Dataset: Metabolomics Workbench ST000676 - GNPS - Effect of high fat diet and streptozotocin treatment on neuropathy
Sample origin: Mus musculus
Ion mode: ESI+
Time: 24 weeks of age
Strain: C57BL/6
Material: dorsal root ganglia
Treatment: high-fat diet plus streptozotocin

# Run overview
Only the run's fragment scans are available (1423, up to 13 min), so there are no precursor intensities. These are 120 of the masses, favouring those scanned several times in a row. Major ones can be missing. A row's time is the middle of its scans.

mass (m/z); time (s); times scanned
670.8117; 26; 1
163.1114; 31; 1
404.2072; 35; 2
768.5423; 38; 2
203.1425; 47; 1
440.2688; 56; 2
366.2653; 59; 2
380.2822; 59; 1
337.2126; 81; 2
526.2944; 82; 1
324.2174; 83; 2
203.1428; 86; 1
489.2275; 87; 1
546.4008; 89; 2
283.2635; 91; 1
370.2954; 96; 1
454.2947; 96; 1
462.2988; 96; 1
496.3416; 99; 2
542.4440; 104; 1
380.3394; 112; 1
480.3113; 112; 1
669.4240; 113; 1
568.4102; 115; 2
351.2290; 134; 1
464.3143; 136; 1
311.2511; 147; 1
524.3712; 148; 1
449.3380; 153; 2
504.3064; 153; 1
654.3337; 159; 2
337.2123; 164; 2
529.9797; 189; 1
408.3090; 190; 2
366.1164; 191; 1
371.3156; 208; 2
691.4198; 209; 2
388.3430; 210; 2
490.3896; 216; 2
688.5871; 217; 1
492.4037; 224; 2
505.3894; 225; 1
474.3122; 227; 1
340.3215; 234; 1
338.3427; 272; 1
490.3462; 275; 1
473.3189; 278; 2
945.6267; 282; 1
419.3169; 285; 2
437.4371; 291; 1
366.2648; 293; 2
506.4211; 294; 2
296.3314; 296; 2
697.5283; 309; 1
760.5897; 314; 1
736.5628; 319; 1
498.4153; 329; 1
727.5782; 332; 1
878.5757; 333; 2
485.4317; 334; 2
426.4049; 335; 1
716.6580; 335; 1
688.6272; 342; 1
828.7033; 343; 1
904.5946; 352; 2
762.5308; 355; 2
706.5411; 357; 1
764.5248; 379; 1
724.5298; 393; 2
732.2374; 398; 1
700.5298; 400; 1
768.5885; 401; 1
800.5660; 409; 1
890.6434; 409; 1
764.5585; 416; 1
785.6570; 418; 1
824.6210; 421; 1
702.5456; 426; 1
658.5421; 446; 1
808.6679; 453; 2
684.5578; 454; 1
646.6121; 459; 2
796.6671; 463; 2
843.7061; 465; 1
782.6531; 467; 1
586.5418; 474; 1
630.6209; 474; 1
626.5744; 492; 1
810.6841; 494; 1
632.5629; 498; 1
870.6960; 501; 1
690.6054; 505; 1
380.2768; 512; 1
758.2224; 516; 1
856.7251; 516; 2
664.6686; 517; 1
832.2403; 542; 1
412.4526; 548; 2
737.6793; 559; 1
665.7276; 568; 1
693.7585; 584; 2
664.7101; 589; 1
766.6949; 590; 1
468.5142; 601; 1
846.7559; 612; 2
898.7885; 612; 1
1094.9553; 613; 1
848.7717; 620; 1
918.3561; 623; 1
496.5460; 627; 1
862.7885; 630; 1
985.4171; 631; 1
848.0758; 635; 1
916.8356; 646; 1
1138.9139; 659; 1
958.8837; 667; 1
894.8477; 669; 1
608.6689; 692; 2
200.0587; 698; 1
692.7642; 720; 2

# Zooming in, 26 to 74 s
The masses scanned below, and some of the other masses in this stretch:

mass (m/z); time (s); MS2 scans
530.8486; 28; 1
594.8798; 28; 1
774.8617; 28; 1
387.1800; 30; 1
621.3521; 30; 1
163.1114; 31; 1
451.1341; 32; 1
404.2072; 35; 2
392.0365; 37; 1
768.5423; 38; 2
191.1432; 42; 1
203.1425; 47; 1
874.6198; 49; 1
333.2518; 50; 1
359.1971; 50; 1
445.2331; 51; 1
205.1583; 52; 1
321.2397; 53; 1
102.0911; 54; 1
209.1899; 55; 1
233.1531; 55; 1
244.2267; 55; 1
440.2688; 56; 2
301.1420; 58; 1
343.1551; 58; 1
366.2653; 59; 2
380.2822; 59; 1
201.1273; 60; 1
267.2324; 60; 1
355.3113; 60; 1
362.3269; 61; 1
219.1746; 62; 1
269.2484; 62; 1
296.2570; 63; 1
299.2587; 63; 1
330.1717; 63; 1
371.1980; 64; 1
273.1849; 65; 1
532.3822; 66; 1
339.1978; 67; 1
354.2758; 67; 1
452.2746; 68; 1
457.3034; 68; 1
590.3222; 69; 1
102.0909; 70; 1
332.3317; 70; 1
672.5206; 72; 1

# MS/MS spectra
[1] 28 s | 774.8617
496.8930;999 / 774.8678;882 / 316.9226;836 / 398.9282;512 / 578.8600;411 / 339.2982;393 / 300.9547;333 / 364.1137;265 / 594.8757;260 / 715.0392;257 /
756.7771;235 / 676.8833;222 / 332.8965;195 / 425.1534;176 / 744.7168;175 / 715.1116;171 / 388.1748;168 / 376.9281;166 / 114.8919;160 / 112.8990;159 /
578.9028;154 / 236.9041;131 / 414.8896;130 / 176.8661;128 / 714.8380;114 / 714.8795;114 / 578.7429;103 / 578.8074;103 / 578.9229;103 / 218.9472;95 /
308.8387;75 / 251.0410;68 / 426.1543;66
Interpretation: Mass differences fit C2H4O2 to 714.8380, H3PO4 to 676.8833. No confident formula. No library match.

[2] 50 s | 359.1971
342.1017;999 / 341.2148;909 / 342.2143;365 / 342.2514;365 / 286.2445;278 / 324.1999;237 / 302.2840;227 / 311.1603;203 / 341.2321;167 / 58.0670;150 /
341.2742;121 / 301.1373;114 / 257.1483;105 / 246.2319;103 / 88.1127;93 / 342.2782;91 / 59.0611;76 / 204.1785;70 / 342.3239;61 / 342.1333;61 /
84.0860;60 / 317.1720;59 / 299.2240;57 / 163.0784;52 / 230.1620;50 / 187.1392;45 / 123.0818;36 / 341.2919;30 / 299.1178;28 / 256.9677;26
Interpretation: Low-mass fragments fit 88.1127 C5H14N+, 59.0611 C2H7N2+. No confident formula. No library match.

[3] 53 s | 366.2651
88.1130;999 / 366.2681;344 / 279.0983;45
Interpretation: Tentative composition C21H36NO4+. (p = 0.85).
Peaks:
88.1130 C5H14N+

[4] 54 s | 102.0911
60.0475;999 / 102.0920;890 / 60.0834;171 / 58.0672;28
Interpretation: Tentative composition C5H12NO+.

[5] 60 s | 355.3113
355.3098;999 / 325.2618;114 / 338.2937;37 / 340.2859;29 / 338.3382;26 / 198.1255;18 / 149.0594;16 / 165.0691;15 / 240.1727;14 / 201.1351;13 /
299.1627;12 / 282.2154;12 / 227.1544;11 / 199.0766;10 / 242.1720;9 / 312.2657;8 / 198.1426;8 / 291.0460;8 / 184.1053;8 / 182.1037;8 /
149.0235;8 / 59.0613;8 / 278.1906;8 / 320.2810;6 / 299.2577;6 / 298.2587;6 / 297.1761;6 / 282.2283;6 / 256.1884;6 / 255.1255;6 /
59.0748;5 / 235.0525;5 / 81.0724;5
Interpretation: C24H39N2+; most likely C24H38N2 as [M+H]+. No structure assigned. (p = 0.74).
Peaks:
59.0613 C2H7N2+
165.0691 C13H9+
227.1544 C15H19N2+
240.1727 C17H22N+
312.2657 C22H34N+ (loss of C2H5N)
325.2618 C22H33N2+ (loss of C2H6)
340.2859 C23H36N2+•
355.3098 C24H39N2+ (precursor)

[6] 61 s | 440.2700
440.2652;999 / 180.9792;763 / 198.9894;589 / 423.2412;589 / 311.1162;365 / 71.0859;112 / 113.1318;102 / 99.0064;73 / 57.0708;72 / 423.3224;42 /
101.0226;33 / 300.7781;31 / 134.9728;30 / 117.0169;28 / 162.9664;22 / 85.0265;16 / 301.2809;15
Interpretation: [M+NH4]+ of C20H38O7S, probably Docusate, CCCCC(CC)COC(=O)CC(C(=O)OCC(CC)CCCC)S(=O)(=O)O. (p = 0.77). Likely class: Fatty Acyls.
Ranked candidates for C20H38O7S [M+NH4]+:
Docusate, CCCCC(CC)COC(=O)CC(C(=O)OCC(CC)CCCC)S(=O)(=O)O: 0.77
1,4-dioctoxy-1,4-dioxobutane-2-sulfonic acid, CCCCCCCCOC(=O)CC(C(=O)OCCCCCCCC)S(=O)(=O)O: 0.04
none of these: 0.19
Peaks:
57.0708 C4H9+ (*CCCC)
71.0859 C5H11+
99.0064 C4H3O3+
101.0226 C4H5O3+
113.1318 C8H17+ (*CC(CC)CCCC)
180.9792 C4H5O6S+
198.9894 C4H7O7S+
311.1162 C12H23O7S+
423.2412 C20H39O7S+ (loss of NH3)
440.2652 C20H42NO7S+ (precursor)

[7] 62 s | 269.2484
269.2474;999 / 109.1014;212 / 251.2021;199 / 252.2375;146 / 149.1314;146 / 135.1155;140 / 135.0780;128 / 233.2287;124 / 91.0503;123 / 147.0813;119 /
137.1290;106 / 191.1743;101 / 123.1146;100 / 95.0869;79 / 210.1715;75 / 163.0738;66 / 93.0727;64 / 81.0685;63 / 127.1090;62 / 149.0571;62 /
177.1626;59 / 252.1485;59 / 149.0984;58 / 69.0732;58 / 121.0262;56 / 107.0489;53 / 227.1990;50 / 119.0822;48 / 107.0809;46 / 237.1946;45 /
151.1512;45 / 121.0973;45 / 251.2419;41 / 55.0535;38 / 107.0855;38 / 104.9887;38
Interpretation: Composition C17H33O2+; not identified further.

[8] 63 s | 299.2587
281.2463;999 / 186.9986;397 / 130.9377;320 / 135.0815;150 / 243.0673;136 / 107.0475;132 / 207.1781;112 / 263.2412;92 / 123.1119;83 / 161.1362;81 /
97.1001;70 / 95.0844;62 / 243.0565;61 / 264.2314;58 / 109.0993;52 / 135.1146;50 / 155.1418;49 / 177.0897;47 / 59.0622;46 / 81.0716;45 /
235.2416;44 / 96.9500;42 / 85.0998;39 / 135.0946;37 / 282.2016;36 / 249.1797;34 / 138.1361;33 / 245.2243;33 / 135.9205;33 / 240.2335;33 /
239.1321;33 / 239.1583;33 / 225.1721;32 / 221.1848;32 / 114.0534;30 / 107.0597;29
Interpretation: Composition C18H35O3+; not identified further. A better scan would help confirm this.

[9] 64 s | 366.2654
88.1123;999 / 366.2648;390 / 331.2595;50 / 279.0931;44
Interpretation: Tentative composition C21H36NO4+. (p = 0.85).
Peaks:
88.1123 C5H14N+
366.2648 C21H36NO4+ (precursor)

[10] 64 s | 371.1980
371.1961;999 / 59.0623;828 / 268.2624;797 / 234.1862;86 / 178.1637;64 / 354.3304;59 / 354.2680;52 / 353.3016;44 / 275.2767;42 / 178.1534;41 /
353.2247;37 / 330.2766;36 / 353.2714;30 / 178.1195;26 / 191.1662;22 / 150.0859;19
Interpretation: Composition C21H27N2O4+; not identified further. Another ion of the same compound would help confirm this.

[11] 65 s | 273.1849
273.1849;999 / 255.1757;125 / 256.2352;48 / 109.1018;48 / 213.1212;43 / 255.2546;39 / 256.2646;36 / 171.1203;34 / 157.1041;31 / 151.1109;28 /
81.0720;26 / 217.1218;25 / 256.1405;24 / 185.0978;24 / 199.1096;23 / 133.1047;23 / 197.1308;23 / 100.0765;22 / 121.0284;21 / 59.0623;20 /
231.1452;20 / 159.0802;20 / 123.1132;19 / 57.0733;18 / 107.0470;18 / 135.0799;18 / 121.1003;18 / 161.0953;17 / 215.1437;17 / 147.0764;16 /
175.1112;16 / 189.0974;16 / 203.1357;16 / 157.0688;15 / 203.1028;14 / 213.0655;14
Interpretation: Composition C18H25O2+; not identified further.

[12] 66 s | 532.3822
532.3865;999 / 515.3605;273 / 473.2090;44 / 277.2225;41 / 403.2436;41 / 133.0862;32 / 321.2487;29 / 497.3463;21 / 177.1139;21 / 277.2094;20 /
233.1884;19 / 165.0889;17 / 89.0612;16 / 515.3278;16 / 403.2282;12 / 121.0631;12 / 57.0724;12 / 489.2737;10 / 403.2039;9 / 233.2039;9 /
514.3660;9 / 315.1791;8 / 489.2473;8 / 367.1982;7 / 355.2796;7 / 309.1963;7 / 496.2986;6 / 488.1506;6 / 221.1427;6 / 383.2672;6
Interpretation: Tentatively CC(C)(C)CC(C)(C)c1ccc(OCCOCCOCCOCCOCCOCCOCCO)cc1 (C28H50O8, [M+NH4]+). A better scan would help confirm this. (p = 0.51).
Ranked candidates for C28H50O8 [M+NH4]+:
CC(C)(C)CC(C)(C)c1ccc(OCCOCCOCCOCCOCCOCCOCCO)cc1: 0.51
CCCCCC(C)(C)c1ccc(OCCOCCOCCOCCOCCOCCOCCO)cc1: 0.03
CCCCCCCCc1ccc(OCCOCCOCCOCCOCCOCCOCCO)cc1: 0.03
none of these: 0.43
Peaks:
233.1884 C16H25O+
497.3463 C28H49O7+ (loss of H2O + NH3)
515.3605 C28H51O8+ (loss of NH3)
532.3865 C28H54NO8+ (precursor)

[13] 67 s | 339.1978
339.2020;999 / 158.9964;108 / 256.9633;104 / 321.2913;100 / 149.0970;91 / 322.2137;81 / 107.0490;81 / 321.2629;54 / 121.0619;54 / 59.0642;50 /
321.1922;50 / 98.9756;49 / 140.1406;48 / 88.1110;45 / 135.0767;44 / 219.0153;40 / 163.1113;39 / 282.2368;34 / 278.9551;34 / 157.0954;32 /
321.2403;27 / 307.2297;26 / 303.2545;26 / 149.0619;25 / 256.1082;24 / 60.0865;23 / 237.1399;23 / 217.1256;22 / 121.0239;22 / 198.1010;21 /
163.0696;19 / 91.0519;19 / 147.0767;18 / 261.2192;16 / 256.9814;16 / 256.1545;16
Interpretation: Low-mass fragments fit 149.0970 C10H13O+, 88.1110 C5H14N+. No confident formula. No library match.

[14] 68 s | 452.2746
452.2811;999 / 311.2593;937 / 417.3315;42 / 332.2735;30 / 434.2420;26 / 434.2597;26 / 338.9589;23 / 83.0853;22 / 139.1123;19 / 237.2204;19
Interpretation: No confident formula. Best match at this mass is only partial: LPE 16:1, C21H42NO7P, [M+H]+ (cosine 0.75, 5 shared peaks).

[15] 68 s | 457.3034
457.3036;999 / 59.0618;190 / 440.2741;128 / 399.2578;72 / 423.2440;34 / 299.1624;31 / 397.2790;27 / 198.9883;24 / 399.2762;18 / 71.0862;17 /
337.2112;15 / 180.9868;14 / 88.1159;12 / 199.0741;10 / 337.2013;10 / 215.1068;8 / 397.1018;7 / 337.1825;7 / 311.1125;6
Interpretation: Mass differences fit NH3 to 440.2741, C2H4O2 to 397.2790. Low-mass fragments fit 71.0862 C5H11+. No confident formula. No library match.

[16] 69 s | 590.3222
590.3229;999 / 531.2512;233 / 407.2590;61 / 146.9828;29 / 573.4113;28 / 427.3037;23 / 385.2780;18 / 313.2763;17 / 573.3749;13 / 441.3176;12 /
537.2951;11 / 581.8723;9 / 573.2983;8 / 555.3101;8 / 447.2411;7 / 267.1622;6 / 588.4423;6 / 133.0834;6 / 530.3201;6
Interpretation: Tentatively the lipid LPC 22:6 (C30H50NO7P, [M+Na]+). (p = 0.62).
Peaks:
146.9828 C4H4O4P+
407.2590 C27H35O3+
531.2512 C27H41NaO7P+ (loss of C3H9N)
590.3229 C30H50NNaO7P+ (precursor)

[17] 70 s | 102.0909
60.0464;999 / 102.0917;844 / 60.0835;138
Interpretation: Tentative composition C5H12NO+.

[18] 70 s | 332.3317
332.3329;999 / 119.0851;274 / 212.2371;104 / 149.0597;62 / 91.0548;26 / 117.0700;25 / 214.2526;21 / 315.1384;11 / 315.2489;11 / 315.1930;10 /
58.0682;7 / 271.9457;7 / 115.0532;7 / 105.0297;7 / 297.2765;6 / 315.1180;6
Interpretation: Likely dodecyl-[(4-ethylphenyl)methyl]-dimethylazanium, CCCCCCCCCCCC[N+](C)(C)Cc1ccc(CC)cc1 or a close isomer (C23H42N, [M]+). (p = 0.70).
Peaks:
91.0548 C7H7+
117.0700 C9H9+
119.0851 C9H11+
212.2371 C14H30N+
214.2526 C14H32N+
332.3329 C23H42N+ (precursor)

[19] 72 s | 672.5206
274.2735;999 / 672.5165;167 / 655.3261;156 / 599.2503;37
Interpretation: Tentative formulas, best first: C41H70NO6+ 0.15. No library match.

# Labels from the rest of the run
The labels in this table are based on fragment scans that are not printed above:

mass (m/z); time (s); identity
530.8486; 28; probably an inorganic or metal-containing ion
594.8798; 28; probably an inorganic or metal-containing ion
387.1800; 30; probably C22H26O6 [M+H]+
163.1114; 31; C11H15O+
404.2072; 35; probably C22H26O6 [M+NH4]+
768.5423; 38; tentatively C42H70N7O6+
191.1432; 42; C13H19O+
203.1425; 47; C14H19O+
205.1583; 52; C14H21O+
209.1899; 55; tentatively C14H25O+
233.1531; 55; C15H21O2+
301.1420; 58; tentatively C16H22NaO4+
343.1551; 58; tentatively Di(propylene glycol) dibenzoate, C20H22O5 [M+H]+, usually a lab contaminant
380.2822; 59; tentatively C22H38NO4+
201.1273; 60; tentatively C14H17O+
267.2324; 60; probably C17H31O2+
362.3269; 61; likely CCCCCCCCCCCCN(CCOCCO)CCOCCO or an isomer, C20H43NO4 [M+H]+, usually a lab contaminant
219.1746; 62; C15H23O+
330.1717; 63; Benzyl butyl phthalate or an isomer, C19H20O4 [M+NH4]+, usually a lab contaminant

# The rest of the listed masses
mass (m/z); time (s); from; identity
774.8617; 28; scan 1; unlabelled
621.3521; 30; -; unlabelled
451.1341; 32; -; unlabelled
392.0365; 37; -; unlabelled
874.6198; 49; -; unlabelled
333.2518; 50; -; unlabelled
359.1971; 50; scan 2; unlabelled
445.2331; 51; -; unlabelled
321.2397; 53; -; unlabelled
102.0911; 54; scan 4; tentatively C5H12NO+
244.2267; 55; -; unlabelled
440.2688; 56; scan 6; likely Docusate, C20H38O7S [M+NH4]+, usually a lab contaminant
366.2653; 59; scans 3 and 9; tentatively C21H36NO4+
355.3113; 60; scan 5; probably C24H38N2 [M+H]+
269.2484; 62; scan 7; probably C17H33O2+
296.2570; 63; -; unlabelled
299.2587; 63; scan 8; probably C18H35O3+
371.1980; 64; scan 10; probably C21H27N2O4+
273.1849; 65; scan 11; probably C18H25O2+
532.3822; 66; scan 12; tentatively CC(C)(C)CC(C)(C)c1ccc(OCCOCCOCCOCCOCCOCCOCCO)cc1, C28H50O8 [M+NH4]+, usually a lab contaminant
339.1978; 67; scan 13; unlabelled
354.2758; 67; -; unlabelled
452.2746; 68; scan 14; unlabelled
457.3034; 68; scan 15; unlabelled
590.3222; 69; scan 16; tentatively LPC 22:6, C30H50NO7P [M+Na]+
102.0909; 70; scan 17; tentatively C5H12NO+
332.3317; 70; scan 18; likely dodecyl-[(4-ethylphenyl)methyl]-dimethylazanium or an isomer, C23H42N [M]+, usually a lab contaminant
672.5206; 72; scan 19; unlabelled